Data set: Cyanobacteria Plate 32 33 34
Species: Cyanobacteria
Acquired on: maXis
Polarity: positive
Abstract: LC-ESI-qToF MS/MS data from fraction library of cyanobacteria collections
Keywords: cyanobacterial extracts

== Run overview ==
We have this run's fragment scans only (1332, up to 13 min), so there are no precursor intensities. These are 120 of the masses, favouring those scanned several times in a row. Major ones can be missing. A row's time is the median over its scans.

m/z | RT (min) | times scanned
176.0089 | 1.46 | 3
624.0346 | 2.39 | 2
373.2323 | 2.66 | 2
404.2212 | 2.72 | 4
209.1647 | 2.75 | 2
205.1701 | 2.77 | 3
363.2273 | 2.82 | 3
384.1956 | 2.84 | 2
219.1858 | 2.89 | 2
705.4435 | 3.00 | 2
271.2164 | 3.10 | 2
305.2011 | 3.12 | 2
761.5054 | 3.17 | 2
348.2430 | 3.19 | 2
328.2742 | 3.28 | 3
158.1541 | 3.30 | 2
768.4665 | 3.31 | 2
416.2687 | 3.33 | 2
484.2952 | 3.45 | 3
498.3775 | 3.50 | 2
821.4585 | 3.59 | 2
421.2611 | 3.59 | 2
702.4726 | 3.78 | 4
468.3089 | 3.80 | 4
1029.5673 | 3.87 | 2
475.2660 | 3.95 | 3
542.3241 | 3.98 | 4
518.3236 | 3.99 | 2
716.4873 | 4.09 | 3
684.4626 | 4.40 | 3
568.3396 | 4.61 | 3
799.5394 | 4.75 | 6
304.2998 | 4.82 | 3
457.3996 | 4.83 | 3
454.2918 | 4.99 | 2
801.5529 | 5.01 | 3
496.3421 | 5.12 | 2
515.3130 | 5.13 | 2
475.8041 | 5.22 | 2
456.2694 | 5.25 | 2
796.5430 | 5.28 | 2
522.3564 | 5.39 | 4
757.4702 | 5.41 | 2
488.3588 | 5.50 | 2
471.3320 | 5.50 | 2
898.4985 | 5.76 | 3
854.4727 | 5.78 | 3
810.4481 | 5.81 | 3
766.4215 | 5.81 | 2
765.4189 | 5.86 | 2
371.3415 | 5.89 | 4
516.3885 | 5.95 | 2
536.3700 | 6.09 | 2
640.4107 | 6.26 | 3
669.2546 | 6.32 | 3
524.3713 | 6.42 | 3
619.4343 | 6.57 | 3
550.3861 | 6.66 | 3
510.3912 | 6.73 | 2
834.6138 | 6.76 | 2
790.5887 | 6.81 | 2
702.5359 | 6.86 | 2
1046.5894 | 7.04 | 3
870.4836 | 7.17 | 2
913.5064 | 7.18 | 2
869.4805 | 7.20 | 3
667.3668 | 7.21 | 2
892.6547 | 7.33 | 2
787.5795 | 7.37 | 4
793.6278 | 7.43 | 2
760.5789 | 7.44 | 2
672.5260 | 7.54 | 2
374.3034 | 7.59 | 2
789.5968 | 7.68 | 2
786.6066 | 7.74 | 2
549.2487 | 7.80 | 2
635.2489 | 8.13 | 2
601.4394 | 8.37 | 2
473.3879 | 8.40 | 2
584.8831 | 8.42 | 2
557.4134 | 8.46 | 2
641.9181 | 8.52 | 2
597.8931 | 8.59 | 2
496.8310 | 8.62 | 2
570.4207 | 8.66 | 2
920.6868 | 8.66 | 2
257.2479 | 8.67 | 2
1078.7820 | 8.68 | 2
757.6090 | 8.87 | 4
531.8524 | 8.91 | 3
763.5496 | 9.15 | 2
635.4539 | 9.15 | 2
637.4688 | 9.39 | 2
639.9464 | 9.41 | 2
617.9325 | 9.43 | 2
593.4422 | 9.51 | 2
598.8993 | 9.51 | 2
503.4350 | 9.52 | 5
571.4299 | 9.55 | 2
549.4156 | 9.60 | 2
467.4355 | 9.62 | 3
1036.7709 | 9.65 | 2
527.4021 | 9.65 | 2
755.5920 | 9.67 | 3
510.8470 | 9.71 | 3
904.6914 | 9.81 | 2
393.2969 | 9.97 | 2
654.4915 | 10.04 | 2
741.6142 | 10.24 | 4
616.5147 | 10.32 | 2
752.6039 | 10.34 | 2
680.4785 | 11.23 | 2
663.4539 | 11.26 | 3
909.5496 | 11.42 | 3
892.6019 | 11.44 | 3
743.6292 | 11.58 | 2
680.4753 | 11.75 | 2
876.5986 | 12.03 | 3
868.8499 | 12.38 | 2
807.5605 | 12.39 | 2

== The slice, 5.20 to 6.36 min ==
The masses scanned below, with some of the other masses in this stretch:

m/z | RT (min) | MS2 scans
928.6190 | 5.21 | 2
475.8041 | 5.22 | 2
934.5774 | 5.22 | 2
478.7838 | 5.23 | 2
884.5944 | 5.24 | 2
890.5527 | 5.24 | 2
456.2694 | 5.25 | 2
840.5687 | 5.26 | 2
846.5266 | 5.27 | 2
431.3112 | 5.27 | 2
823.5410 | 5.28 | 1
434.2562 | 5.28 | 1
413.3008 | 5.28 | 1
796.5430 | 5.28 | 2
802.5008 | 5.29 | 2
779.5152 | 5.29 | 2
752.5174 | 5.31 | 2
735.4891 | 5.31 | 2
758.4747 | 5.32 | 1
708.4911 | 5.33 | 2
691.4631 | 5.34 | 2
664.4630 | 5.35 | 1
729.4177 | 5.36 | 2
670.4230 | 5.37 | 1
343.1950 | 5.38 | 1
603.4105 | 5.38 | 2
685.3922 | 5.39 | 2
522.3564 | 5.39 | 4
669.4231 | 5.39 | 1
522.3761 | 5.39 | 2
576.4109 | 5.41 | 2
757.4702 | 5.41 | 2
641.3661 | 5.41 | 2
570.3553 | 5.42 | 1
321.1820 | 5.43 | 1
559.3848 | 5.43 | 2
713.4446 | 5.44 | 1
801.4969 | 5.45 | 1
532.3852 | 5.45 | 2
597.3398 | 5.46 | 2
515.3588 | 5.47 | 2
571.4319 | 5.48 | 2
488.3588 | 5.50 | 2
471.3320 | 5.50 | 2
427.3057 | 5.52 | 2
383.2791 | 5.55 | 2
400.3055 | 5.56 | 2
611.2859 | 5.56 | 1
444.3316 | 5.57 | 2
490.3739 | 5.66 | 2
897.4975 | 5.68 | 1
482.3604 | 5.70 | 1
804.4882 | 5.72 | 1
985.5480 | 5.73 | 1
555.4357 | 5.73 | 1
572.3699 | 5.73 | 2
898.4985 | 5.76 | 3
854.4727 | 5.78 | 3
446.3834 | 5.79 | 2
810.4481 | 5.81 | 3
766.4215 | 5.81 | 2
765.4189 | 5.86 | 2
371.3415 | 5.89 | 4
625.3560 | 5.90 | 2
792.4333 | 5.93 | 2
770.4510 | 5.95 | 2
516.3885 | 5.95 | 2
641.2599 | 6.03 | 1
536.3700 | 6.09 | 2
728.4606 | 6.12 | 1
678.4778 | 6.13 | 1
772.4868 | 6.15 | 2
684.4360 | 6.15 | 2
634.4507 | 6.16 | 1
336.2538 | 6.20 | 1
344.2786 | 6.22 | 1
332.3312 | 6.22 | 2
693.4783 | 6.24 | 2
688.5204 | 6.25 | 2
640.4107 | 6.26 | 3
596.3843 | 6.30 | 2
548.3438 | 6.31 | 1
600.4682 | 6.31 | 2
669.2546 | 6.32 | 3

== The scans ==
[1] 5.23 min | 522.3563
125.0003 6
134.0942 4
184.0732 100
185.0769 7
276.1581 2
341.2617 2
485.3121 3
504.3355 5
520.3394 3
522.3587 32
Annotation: Ion formula C26H53NO7P+; adduct and structure open.
Peak assignments:
522.3587: C26H53NO7P+ precursor
184.0732: C5H15NO4P+
125.0003: C2H6O4P+

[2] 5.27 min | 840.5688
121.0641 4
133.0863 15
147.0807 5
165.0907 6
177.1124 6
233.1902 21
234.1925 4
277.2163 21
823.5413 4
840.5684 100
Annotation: C42H82NO15+; most likely C42H78O15 as [M+NH4]+. No structure assigned.
Peak assignments:
840.5684: C42H82NO15+ precursor
823.5413: C42H79O15+ (loss of NH3)
277.2163: C18H29O2+
233.1902: C16H25O+
177.1124: C8H17O4+
165.0907: C10H13O2+
147.0807: C10H11O+
133.0863: C6H13O3+
121.0641: C8H9O+
Structure candidates for C42H78O15 [M+NH4]+, most likely first:
Triton X-100.14, CC(C)(C)CC(C)(C)c1ccc(OCCOCCOCCOCCOCCOCCOCCOCCOCCOCCOCCOCCOCCOCCO)cc1 (0.45)
CCCCCCCCc1ccc(OCCOCCOCCOCCOCCOCCOCCOCCOCCOCCOCCOCCOCCOCCO)cc1 (0.15)
not listed (0.40)

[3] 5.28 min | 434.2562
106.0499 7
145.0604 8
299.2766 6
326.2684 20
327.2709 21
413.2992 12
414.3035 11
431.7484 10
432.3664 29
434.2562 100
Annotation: By mass alone: 145.0604 C5H9N2O3+, 106.0499 C3H8NO3+. No formula scored well. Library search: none.

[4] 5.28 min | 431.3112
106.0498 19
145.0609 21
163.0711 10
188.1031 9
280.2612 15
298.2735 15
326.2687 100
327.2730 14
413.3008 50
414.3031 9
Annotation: C22H43N2O6+; most likely C22H42N2O6 as [M+H]+. No structure assigned.
Peak assignments:
413.3008: C22H41N2O5+ (loss of H2O)
326.2687: C19H36NO3+ (loss of C3H7NO3)
298.2735: C18H36NO2+ (loss of C4H7NO4)
163.0711: C5H11N2O4+
145.0609: C5H9N2O3+
106.0498: C3H8NO3+
Structure candidates for C22H42N2O6 [M+H]+, most likely first:
N-3-hydroxy-13-methyl-hexadecanoyl glycyl-serine, CC(C)CCCCCCCCCCCC(O)CC(=O)NCC(=O)NC(CO)C(=O)O (0.46)
CCCCCCCCCCCCCCC(O)CC(=O)NCC(=O)NC(CO)C(=O)O (in silico) (0.04)
not listed (0.50)

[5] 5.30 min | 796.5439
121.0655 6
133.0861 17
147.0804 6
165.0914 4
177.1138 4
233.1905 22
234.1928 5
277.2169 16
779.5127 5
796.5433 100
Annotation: C40H78NO14+; most likely C40H74O14 as [M+NH4]+. No structure assigned.
Peak assignments:
796.5433: C40H78NO14+ precursor
779.5127: C40H75O14+ (loss of NH3)
277.2169: C18H29O2+
233.1905: C16H25O+
165.0914: C10H13O2+
147.0804: C10H11O+
133.0861: C6H13O3+
121.0655: C8H9O+
Structure candidates for C40H74O14 [M+NH4]+, most likely first:
Triton X-100.13, CC(C)(C)CC(C)(C)c1ccc(OCCOCCOCCOCCOCCOCCOCCOCCOCCOCCOCCOCCOCCO)cc1 (0.46)
CCCCCCCCc1ccc(OCCOCCOCCOCCOCCOCCOCCOCCOCCOCCOCCOCCOCCO)cc1 (0.13)
not listed (0.41)

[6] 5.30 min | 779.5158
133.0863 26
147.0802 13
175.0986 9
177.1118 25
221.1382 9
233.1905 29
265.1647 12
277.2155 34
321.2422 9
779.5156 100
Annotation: Comes out with scan 5, and the two masses fit one molecule, C40H74O14, as [M+NH4]+ there and [M+H]+ here. The ion is then C40H75O14+.
Peak assignments:
779.5156: C40H75O14+ precursor
321.2422: C20H33O3+
277.2155: C18H29O2+
265.1647: C12H25O6+
233.1905: C16H25O+
221.1382: C10H21O5+
177.1118: C8H17O4+
147.0802: C10H11O+
133.0863: C6H13O3+
Structure candidates for C40H74O14 [M+H]+, most likely first:
Triton X-100.13, CC(C)(C)CC(C)(C)c1ccc(OCCOCCOCCOCCOCCOCCOCCOCCOCCOCCOCCOCCOCCO)cc1 (0.34)
CCCCCCCCc1ccc(OCCOCCOCCOCCOCCOCCOCCOCCOCCOCCOCCOCCOCCO)cc1 (0.21)
not listed (0.45)

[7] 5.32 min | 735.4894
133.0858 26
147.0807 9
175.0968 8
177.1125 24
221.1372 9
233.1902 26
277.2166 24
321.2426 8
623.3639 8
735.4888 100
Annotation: [M+H]+ of C38H70O13; a weak lead is CC(C)(C)CC(C)(C)c1ccc(OCCOCCOCCOCCOCCOCCOCCOCCOCCOCCOCCOCCO)cc1 or something close to it.
Peak assignments:
735.4888: C38H71O13+ precursor
623.3639: C30H55O13+ (loss of C8H16)
321.2426: C20H33O3+
277.2166: C18H29O2+
233.1902: C16H25O+
177.1125: C8H17O4+
175.0968: C8H15O4+
147.0807: C10H11O+
133.0858: C6H13O3+
Structure candidates for C38H70O13 [M+H]+, most likely first:
CC(C)(C)CC(C)(C)c1ccc(OCCOCCOCCOCCOCCOCCOCCOCCOCCOCCOCCOCCO)cc1 (0.23)
CCCCCCCCc1ccc(OCCOCCOCCOCCOCCOCCOCCOCCOCCOCCOCCOCCO)cc1 (0.04)
not listed (0.73)

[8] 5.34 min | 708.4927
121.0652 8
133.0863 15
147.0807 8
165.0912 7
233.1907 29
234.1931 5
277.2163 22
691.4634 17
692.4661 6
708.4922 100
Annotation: C36H70NO12+; most likely C36H66O12 as [M+NH4]+. No structure assigned.
Peak assignments:
708.4922: C36H70NO12+ precursor
691.4634: C36H67O12+ (loss of NH3)
277.2163: C18H29O2+
233.1907: C16H25O+
165.0912: C10H13O2+
147.0807: C10H11O+
133.0863: C6H13O3+
121.0652: C8H9O+
Structure candidates for C36H66O12 [M+NH4]+, most likely first:
Octoxynol-11, CC(C)(C)CC(C)(C)c1ccc(OCCOCCOCCOCCOCCOCCOCCOCCOCCOCCOCCO)cc1 (0.44)
CCCCCCCCc1ccc(OCCOCCOCCOCCOCCOCCOCCOCCOCCOCCOCCO)cc1 (0.20)
not listed (0.36)

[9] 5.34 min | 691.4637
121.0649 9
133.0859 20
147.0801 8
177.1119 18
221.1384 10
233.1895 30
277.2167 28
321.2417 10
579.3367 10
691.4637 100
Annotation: Comes out with scan 8, and the two masses fit one molecule, C36H66O12, as [M+NH4]+ there and [M+H]+ here. [M+H]+ of C36H66O12; a weak lead is Octoxynol-11, CC(C)(C)CC(C)(C)c1ccc(OCCOCCOCCOCCOCCOCCOCCOCCOCCOCCOCCO)cc1 or something close to it.
Peak assignments:
691.4637: C36H67O12+ precursor
579.3367: C28H51O12+ (loss of C8H16)
321.2417: C20H33O3+
277.2167: C18H29O2+
233.1895: C16H25O+
221.1384: C10H21O5+
177.1119: C8H17O4+
147.0801: C10H11O+
133.0859: C6H13O3+
121.0649: C8H9O+
Structure candidates for C36H66O12 [M+H]+, most likely first:
Octoxynol-11, CC(C)(C)CC(C)(C)c1ccc(OCCOCCOCCOCCOCCOCCOCCOCCOCCOCCOCCO)cc1 (0.34)
CCCCCCCCc1ccc(OCCOCCOCCOCCOCCOCCOCCOCCOCCOCCOCCO)cc1 (0.11)
not listed (0.55)

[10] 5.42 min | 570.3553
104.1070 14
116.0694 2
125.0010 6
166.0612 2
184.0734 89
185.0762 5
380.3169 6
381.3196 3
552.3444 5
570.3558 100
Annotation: [M+H]+ of LPC 22:5, C30H52NO7P (rule-based lipid annotation).
Peak assignments:
570.3558: C30H53NO7P+ precursor
552.3444: C30H51NO6P+ (loss of H2O)
380.3169: C23H42NO3+ (loss of C7H11O4P)
184.0734: C5H15NO4P+
104.1070: C5H14NO+

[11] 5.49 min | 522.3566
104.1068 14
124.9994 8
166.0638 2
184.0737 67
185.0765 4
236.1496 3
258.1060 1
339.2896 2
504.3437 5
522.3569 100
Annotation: LPC 18:1, C26H52NO7P, [M+H]+; lysophosphatidylcholine by its class-specific fragments.
Peak assignments:
522.3569: C26H53NO7P+ precursor
504.3437: C26H51NO6P+ (loss of H2O)
184.0737: C5H15NO4P+
124.9994: C2H6O4P+
104.1068: C5H14NO+

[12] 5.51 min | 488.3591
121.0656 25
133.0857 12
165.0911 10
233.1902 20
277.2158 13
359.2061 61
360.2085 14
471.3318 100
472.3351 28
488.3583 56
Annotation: [M+NH4]+ of C26H46O7, probably CC(C)(C)CC(C)(C)c1ccc(OCCOCCOCCOCCOCCOCCO)cc1. Class: Benzene and substituted derivatives.
Peak assignments:
488.3583: C26H50NO7+ precursor
471.3318: C26H47O7+ (loss of NH3)
359.2061: C18H31O7+ (*c1ccc(OCCOCCOCCOCCOCCOCCO)cc1)
233.1902: C16H25O+ (*CCOc1ccc(C(C)(C)CC(C)(C)C)cc1)
165.0911: C10H13O2+
121.0656: C8H9O+
Structure candidates for C26H46O7 [M+NH4]+, most likely first:
CC(C)(C)CC(C)(C)c1ccc(OCCOCCOCCOCCOCCOCCO)cc1 (0.76)
not listed (0.24)

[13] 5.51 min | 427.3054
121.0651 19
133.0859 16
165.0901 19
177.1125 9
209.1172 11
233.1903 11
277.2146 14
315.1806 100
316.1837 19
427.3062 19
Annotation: [M+H]+ of C24H42O6, probably CC(C)(C)CC(C)(C)c1ccc(OCCOCCOCCOCCOCCO)cc1.
Peak assignments:
427.3062: C24H43O6+ precursor
315.1806: C16H27O6+ (*c1ccc(OCCOCCOCCOCCOCCO)cc1)
233.1903: C16H25O+ (*CCOc1ccc(C(C)(C)CC(C)(C)C)cc1)
209.1172: C12H17O3+
165.0901: C10H13O2+
121.0651: C8H9O+
Structure candidates for C24H42O6 [M+H]+, most likely first:
CC(C)(C)CC(C)(C)c1ccc(OCCOCCOCCOCCOCCO)cc1 (0.72)
not listed (0.28)

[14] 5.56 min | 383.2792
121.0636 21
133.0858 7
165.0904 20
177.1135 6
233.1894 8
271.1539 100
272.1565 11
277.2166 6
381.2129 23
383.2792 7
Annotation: Tentatively Triton X-45(n=4), CC(C)(C)CC(C)(C)c1ccc(OCCOCCOCCOCCO)cc1 (C22H38O5, [M+H]+). A better scan would help confirm this.
Peak assignments:
383.2792: C22H39O5+ precursor
277.2166: C18H29O2+ (loss of C4H10O3)
271.1539: C14H23O5+ (loss of C8H16)
233.1894: C16H25O+ (loss of C6H14O4)
165.0904: C10H13O2+
Structure candidates for C22H38O5 [M+H]+, most likely first:
Triton X-45(n=4), CC(C)(C)CC(C)(C)c1ccc(OCCOCCOCCOCCO)cc1 (0.64)
CCCCCC(C)(C)c1ccc(OCCOCCOCCOCCO)cc1 (0.03)
not listed (0.33)

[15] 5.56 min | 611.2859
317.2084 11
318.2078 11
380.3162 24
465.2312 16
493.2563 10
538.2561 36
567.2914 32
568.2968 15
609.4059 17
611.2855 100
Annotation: Tentative composition C35H39N4O6+.

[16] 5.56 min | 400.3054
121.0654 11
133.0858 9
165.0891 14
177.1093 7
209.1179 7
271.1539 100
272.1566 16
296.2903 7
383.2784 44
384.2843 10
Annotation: Appears at about the same time as scan 14, and the two masses fit one molecule, C22H38O5, as [M+H]+ there and [M+NH4]+ here. That would make the ion C22H42NO5+.
Peak assignments:
383.2784: C22H39O5+ (loss of NH3)
271.1539: C14H23O5+ (loss of C8H19N)
209.1179: C12H17O3+
121.0654: C8H9O+

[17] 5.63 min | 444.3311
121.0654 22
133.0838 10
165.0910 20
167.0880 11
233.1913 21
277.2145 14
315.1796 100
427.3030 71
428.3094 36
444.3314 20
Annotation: Appears at about the same time as scan 13, and together they fit one molecule, C24H42O6, as [M+H]+ there and [M+NH4]+ here. From this scan alone: By mass alone: 121.0654 C8H9O+. No formula scored well. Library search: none.

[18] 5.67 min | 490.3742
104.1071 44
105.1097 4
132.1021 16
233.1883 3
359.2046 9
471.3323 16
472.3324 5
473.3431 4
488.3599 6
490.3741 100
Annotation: Likely LDGCC 16:0, CCCCCCCCCCCCCCCC(=O)OCC(O)COC(OCC[N+](C)(C)C)C(=O)[O-] or a close isomer (C26H51NO7, [M+H]+).
Peak assignments:
490.3741: C26H52NO7+ precursor
132.1021: C6H14NO2+
104.1071: C5H14NO+
Structure candidates for C26H51NO7 [M+H]+, most likely first:
LDGCC 16:0, CCCCCCCCCCCCCCCC(=O)OCC(O)COC(OCC[N+](C)(C)C)C(=O)[O-] (0.35)
not listed (0.65)

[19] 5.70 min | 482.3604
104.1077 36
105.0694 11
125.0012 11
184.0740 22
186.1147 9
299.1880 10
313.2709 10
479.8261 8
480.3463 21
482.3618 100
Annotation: By mass alone: 105.0694 C8H9+, 104.1077 C5H14NO+. Often a marker: 104.1077 (choline); isomers are possible. No formula scored well. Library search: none.

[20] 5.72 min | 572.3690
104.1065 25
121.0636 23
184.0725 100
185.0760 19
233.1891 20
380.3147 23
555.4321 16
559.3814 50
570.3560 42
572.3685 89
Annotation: Tentative composition C28H56NNaO7P+.
Peak assignments:
572.3685: C28H56NNaO7P+ precursor
233.1891: C16H25O+
104.1065: C5H14NO+

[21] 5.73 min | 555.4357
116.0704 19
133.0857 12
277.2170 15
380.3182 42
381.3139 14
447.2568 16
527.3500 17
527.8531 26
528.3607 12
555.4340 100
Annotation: By mass alone: 133.0857 C6H13O3+, 116.0704 C5H10NO2+. Often a marker: 133.0857 (polyethylene glycol unit); isomers are possible. No formula scored well. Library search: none.

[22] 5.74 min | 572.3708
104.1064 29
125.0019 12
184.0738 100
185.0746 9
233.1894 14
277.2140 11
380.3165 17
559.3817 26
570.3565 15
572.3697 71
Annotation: Lipid: LPC 22:4 (C30H54NO7P, [M+H]+).
Peak assignments:
572.3697: C30H55NO7P+ precursor
380.3165: C23H42NO3+ (loss of C7H13O4P)
233.1894: C16H25O+
184.0738: C5H15NO4P+
104.1064: C5H14NO+

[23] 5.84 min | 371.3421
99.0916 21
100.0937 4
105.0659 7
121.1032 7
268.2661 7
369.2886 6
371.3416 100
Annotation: Tentative composition C25H43N2+.

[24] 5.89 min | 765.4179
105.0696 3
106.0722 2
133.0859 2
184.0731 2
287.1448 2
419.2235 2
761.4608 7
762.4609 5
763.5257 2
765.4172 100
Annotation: By mass alone: 133.0859 C6H13O3+, 105.0696 C8H9+. Often a marker: 133.0859 (polyethylene glycol unit); isomers are possible. No formula scored well. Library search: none.

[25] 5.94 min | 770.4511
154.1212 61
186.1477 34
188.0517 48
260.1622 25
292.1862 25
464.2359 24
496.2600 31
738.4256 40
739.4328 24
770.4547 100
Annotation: Tentative composition C41H64N5O7S+.
Peak assignments:
770.4547: C41H64N5O7S+ precursor
739.4328: C40H61N5O6S+•
738.4256: C40H60N5O6S+ (loss of CH4O)
496.2600: C23H38N5O5S+
464.2359: C27H34N3O2S+
292.1862: C12H26N3O5+

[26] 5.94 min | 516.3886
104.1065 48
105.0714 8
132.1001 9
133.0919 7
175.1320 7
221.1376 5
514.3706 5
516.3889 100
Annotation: Likely LDGCC 18:1, CCCCCCCCC=CCCCCCCCC(=O)OCC(O)COC(OCC[N+](C)(C)C)C(=O)[O-] or a close isomer (C28H53NO7, [M+H]+).
Peak assignments:
516.3889: C28H54NO7+ precursor
175.1320: C9H19O3+
104.1065: C5H14NO+
Structure candidates for C28H53NO7 [M+H]+, most likely first:
LDGCC 18:1, CCCCCCCCC=CCCCCCCCC(=O)OCC(O)COC(OCC[N+](C)(C)C)C(=O)[O-] (0.49)
not listed (0.51)

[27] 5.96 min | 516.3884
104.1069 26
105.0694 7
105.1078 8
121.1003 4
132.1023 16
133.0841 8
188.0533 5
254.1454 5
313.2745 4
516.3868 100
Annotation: [M+H]+ of C28H53NO7; a weak lead is LDGCC 18:1, CCCCCCCCC=CCCCCCCCC(=O)OCC(O)COC(OCC[N+](C)(C)C)C(=O)[O-] or something close to it. A better scan would help confirm this.
Peak assignments:
516.3868: C28H54NO7+ precursor
313.2745: C19H37O3+
132.1023: C6H14NO2+
121.1003: C9H13+
105.0694: C8H9+
104.1069: C5H14NO+
Structure candidates for C28H53NO7 [M+H]+, most likely first:
LDGCC 18:1, CCCCCCCCC=CCCCCCCCC(=O)OCC(O)COC(OCC[N+](C)(C)C)C(=O)[O-] (0.31)
not listed (0.69)

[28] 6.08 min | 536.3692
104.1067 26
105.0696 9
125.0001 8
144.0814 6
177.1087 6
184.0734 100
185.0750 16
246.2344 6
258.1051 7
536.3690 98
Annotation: Lipid: LPC 19:1 (C27H54NO7P, [M+H]+).
Peak assignments:
536.3690: C27H55NO7P+ precursor
184.0734: C5H15NO4P+
144.0814: C10H10N+
125.0001: C2H6O4P+
105.0696: C8H9+
104.1067: C5H14NO+

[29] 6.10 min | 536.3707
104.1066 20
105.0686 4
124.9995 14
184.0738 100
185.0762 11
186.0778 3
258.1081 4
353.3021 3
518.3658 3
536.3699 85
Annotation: Lipid: LPC 19:1 (C27H54NO7P, [M+H]+).
Peak assignments:
536.3699: C27H55NO7P+ precursor
184.0738: C5H15NO4P+
124.9995: C2H6O4P+
104.1066: C5H14NO+

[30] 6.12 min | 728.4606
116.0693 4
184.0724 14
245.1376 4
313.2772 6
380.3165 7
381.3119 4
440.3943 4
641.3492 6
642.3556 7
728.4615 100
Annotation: No formula scored well. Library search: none.

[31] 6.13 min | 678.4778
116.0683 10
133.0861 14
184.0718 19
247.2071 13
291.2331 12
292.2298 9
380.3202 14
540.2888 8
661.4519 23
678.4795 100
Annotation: Precursor loses NH3 to 661.4519. By mass alone: 133.0861 C6H13O3+. Often a marker: 133.0861 (polyethylene glycol unit); isomers are possible. No formula scored well. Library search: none.

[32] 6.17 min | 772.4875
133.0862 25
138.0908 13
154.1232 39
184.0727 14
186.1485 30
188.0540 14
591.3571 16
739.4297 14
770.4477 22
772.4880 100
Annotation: By mass alone: 154.1232 C9H16NO+, 133.0862 C6H13O3+. Often a marker: 133.0862 (polyethylene glycol unit); isomers are possible. No formula scored well. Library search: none.

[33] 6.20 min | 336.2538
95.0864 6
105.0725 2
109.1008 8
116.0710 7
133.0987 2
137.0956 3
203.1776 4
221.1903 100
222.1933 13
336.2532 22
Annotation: Ion formula C20H34NO3+; adduct and structure open.
Peak assignments:
336.2532: C20H34NO3+ precursor
221.1903: C15H25O+ (loss of C5H9NO2)
116.0710: C5H10NO2+
109.1008: C8H13+
95.0864: C7H11+

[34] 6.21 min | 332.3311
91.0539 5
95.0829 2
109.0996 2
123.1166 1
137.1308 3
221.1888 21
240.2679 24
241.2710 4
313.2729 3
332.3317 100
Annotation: [M]+ of C23H42N; a weak lead is Benzyl-dimethyl-tetradecylammonium, CCCCCCCCCCCCCC[N+](C)(C)Cc1ccccc1 or something close to it.

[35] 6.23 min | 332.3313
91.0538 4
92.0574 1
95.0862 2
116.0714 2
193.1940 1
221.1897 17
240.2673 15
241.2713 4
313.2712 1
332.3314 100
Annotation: Ion formula C23H42N+; adduct and structure open. A better scan would help confirm this.

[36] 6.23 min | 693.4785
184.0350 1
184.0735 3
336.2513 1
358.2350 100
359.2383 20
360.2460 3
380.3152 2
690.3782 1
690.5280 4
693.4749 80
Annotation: Tentative composition C34H70NaO12+. This ion alone may not settle the call.

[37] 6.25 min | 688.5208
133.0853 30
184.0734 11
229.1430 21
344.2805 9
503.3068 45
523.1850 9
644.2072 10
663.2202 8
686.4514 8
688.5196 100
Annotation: Tentative composition C34H74NO12+.
Peak assignments:
688.5196: C34H74NO12+ precursor
503.3068: C22H47O12+ (loss of C12H27N)
344.2805: C19H38NO4+
229.1430: C12H21O4+
133.0853: C6H13O3+

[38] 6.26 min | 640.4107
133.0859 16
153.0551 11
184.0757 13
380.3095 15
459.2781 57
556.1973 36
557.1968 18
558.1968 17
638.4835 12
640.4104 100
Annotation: By mass alone: 153.0551 C8H9O3+, 133.0859 C6H13O3+. Often a marker: 133.0859 (polyethylene glycol unit); isomers are possible. No formula scored well. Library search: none.

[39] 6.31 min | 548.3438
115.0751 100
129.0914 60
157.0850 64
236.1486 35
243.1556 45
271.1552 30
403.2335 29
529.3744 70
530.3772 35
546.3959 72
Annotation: By mass alone: 129.0914 C7H13O2+. No formula scored well. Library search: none.

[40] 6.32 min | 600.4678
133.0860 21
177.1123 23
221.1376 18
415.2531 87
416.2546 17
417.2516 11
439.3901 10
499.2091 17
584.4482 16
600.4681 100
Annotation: [M+NH4]+ of C30H62O10; a weak lead is Polidocanol, CCCCCCCCCCCCOCCOCCOCCOCCOCCOCCOCCOCCOCCO or something close to it.
Peak assignments:
600.4681: C30H66NO10+ precursor
415.2531: C18H39O10+ (loss of C12H27N)
221.1376: C10H21O5+
177.1123: C8H17O4+
133.0860: C6H13O3+

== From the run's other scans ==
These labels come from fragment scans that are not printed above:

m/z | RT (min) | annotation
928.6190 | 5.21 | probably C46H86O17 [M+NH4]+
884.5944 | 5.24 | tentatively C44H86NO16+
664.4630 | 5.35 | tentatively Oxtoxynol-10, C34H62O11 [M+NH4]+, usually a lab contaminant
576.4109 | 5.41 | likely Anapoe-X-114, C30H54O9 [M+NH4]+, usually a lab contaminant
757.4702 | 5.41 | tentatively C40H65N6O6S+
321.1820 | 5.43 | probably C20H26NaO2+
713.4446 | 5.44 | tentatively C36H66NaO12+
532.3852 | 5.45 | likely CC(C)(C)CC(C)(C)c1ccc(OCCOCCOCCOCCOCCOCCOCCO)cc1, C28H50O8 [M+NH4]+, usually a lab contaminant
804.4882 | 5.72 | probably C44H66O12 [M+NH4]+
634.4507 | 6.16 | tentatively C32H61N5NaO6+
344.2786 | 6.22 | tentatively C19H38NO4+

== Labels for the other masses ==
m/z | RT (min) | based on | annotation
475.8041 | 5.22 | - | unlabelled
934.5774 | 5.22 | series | likely a PEG-type polymer or detergent, one of a series with steps of C2H4O
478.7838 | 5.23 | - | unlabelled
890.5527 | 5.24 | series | likely a PEG-type polymer or detergent, one of a series with steps of C2H4O
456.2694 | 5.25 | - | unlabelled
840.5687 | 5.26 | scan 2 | probably C42H78O15 [M+NH4]+
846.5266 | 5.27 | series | likely a PEG-type polymer or detergent, one of a series with steps of C2H4O
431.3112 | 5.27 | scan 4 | probably C22H42N2O6 [M+H]+
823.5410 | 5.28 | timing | probably [M+H]+ of the molecule that gives 840.5687 (C42H78O15)
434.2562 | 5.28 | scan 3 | unlabelled
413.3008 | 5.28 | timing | probably [M+H-H2O]+ of the molecule that gives 431.3112 (C22H42N2O6)
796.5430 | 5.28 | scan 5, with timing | probably [M+NH4]+ of the molecule that gives 779.5152 (C40H74O14), in a PEG-type series, so probably a contaminant
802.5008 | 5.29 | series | likely a PEG-type polymer or detergent, one of a series with steps of C2H4O
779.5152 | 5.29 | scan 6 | probably C40H74O14 [M+H]+, in a PEG-type series, so probably a contaminant
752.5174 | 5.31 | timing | probably [M+NH4]+ of the molecule that gives 735.4891 (C38H70O13), usually a lab contaminant
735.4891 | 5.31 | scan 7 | tentatively CC(C)(C)CC(C)(C)c1ccc(OCCOCCOCCOCCOCCOCCOCCOCCOCCOCCOCCOCCO)cc1 or an isomer, C38H70O13 [M+H]+, usually a lab contaminant
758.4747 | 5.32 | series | likely a PEG-type polymer or detergent, one of a series with steps of C2H4O
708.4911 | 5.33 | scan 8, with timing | probably [M+NH4]+ of the molecule that gives 691.4631 (tentatively Octoxynol-11 or an isomer), usually a lab contaminant
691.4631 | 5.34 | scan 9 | tentatively Octoxynol-11 or an isomer, C36H66O12 [M+H]+, usually a lab contaminant
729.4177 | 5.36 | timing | probably [M+K]+ of the molecule that gives 691.4631 (tentatively Octoxynol-11 or an isomer), usually a lab contaminant
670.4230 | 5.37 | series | likely a PEG-type polymer or detergent, one of a series with steps of C2H4O
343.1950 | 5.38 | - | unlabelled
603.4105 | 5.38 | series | likely a PEG-type polymer or detergent, one of a series with steps of C2H4O
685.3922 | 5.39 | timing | probably [M+K]+ of the molecule that gives 664.4630 (tentatively Oxtoxynol-10), usually a lab contaminant
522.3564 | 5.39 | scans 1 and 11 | LPC 18:1, C26H52NO7P [M+H]+
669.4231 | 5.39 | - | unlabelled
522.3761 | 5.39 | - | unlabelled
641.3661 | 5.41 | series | likely a PEG-type polymer or detergent, one of a series with steps of C2H4O
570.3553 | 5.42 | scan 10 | LPC 22:5, C30H52NO7P [M+H]+
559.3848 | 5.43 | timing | probably [M+H]+ of the molecule that gives 576.4109 (likely Anapoe-X-114), usually a lab contaminant
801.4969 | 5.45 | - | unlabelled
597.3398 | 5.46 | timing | probably [M+K]+ of the molecule that gives 576.4109 (likely Anapoe-X-114), usually a lab contaminant
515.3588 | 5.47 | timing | probably [M+H]+ of the molecule that gives 532.3852 (C28H50O8), usually a lab contaminant
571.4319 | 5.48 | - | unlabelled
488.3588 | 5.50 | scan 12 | likely CC(C)(C)CC(C)(C)c1ccc(OCCOCCOCCOCCOCCOCCO)cc1, C26H46O7 [M+NH4]+, usually a lab contaminant
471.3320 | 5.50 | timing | probably [M+H]+ of the molecule that gives 488.3588 (C26H46O7), usually a lab contaminant
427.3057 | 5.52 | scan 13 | likely CC(C)(C)CC(C)(C)c1ccc(OCCOCCOCCOCCOCCO)cc1, C24H42O6 [M+H]+, usually a lab contaminant
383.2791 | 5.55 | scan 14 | tentatively Triton X-45(n=4), C22H38O5 [M+H]+, usually a lab contaminant
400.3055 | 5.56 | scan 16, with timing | probably [M+NH4]+ of the molecule that gives 383.2791 (tentatively Triton X-45(n=4)), usually a lab contaminant
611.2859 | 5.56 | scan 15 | tentatively C35H39N4O6+
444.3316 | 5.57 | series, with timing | probably [M+NH4]+ of the molecule that gives 427.3057 (likely CC(C)(C)CC(C)(C)c1ccc(OCCOCCOCCOCCOCCO)cc1), usually a lab contaminant
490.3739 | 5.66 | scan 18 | likely LDGCC 16:0 or an isomer, C26H51NO7 [M+H]+
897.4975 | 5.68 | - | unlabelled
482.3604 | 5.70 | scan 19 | unlabelled
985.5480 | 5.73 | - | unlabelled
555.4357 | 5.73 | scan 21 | unlabelled
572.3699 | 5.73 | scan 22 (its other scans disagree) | LPC 22:4, C30H54NO7P [M+H]+
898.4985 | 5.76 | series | likely a PEG-type polymer or detergent, one of a series with steps of C2H4O
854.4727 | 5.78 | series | likely a PEG-type polymer or detergent, one of a series with steps of C2H4O
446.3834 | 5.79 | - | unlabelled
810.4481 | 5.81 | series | likely a PEG-type polymer or detergent, one of a series with steps of C2H4O
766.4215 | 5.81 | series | likely a PEG-type polymer or detergent, one of a series with steps of C2H4O
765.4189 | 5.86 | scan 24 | unlabelled
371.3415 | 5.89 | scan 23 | tentatively C25H43N2+
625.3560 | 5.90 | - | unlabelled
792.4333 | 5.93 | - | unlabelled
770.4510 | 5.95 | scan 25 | tentatively C41H64N5O7S+
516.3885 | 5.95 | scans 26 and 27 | likely LDGCC 18:1 or an isomer, C28H53NO7 [M+H]+
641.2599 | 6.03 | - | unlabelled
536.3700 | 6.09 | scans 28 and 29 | LPC 19:1, C27H54NO7P [M+H]+
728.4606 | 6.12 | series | likely a PEG-type polymer or detergent, one of a series with steps of C2H4O
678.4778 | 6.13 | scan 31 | unlabelled
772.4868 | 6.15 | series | likely a PEG-type polymer or detergent, one of a series with steps of C2H4O
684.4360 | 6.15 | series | likely a PEG-type polymer or detergent, one of a series with steps of C2H4O
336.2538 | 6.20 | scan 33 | C20H34NO3+
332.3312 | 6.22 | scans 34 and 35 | tentatively Benzyl-dimethyl-tetradecylammonium or an isomer, C23H42N [M]+, usually a lab contaminant
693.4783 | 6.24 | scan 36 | tentatively C34H70NaO12+
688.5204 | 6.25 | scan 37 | tentatively C34H74NO12+
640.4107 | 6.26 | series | likely a PEG-type polymer or detergent, one of a series with steps of C2H4O
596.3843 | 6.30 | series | likely a PEG-type polymer or detergent, one of a series with steps of C2H4O
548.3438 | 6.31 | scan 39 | unlabelled
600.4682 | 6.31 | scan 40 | tentatively Polidocanol or an isomer, C30H62O10 [M+NH4]+, usually a lab contaminant
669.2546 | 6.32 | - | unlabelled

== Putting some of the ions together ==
- At 5.26 min, 2 masses probably come from one molecule, C42H78O15: 840.5687 [M+NH4]+ and 823.5410 [M+H]+.
- At 5.27 min, 2 masses probably come from one molecule, C22H42N2O6: 431.3112 [M+H]+ and 413.3008 [M+H-H2O]+.
- At 5.29 min, 2 masses probably come from one molecule, C40H74O14, in a PEG-type series, so probably a contaminant: 779.5152 [M+H]+ and 796.5430 [M+NH4]+.
- At 5.31 min, 2 masses probably come from one molecule, tentatively CC(C)(C)CC(C)(C)c1ccc(OCCOCCOCCOCCOCCOCCOCCOCCOCCOCCOCCOCCO)cc1 or an isomer (C38H70O13), usually a lab contaminant: 735.4891 [M+H]+ and 752.5174 [M+NH4]+.
- At 5.34 min, 3 masses probably come from one molecule, tentatively Octoxynol-11 or an isomer (C36H66O12), usually a lab contaminant: 691.4631 [M+H]+, 708.4911 [M+NH4]+ and 729.4177 [M+K]+.
- At 5.35 min, 2 masses probably come from one molecule, tentatively Oxtoxynol-10 (C34H62O11), usually a lab contaminant: 664.4630 [M+NH4]+ and 685.3922 [M+K]+.
- At 5.41 min, 3 masses probably come from one molecule, likely Anapoe-X-114 (C30H54O9), usually a lab contaminant: 576.4109 [M+NH4]+, 559.3848 [M+H]+ and 597.3398 [M+K]+.
- At 5.45 min, 2 masses probably come from one molecule, likely CC(C)(C)CC(C)(C)c1ccc(OCCOCCOCCOCCOCCOCCOCCO)cc1 (C28H50O8), usually a lab contaminant: 532.3852 [M+NH4]+ and 515.3588 [M+H]+.
- At 5.50 min, 2 masses probably come from one molecule, likely CC(C)(C)CC(C)(C)c1ccc(OCCOCCOCCOCCOCCOCCO)cc1 (C26H46O7), usually a lab contaminant: 488.3588 [M+NH4]+ and 471.3320 [M+H]+.
- At 5.52 min, 2 masses probably come from one molecule, likely CC(C)(C)CC(C)(C)c1ccc(OCCOCCOCCOCCOCCO)cc1 (C24H42O6), usually a lab contaminant: 427.3057 [M+H]+ and 444.3316 [M+NH4]+.
- At 5.55 min, 2 masses probably come from one molecule, tentatively Triton X-45(n=4) (C22H38O5), usually a lab contaminant: 383.2791 [M+H]+ and 400.3055 [M+NH4]+.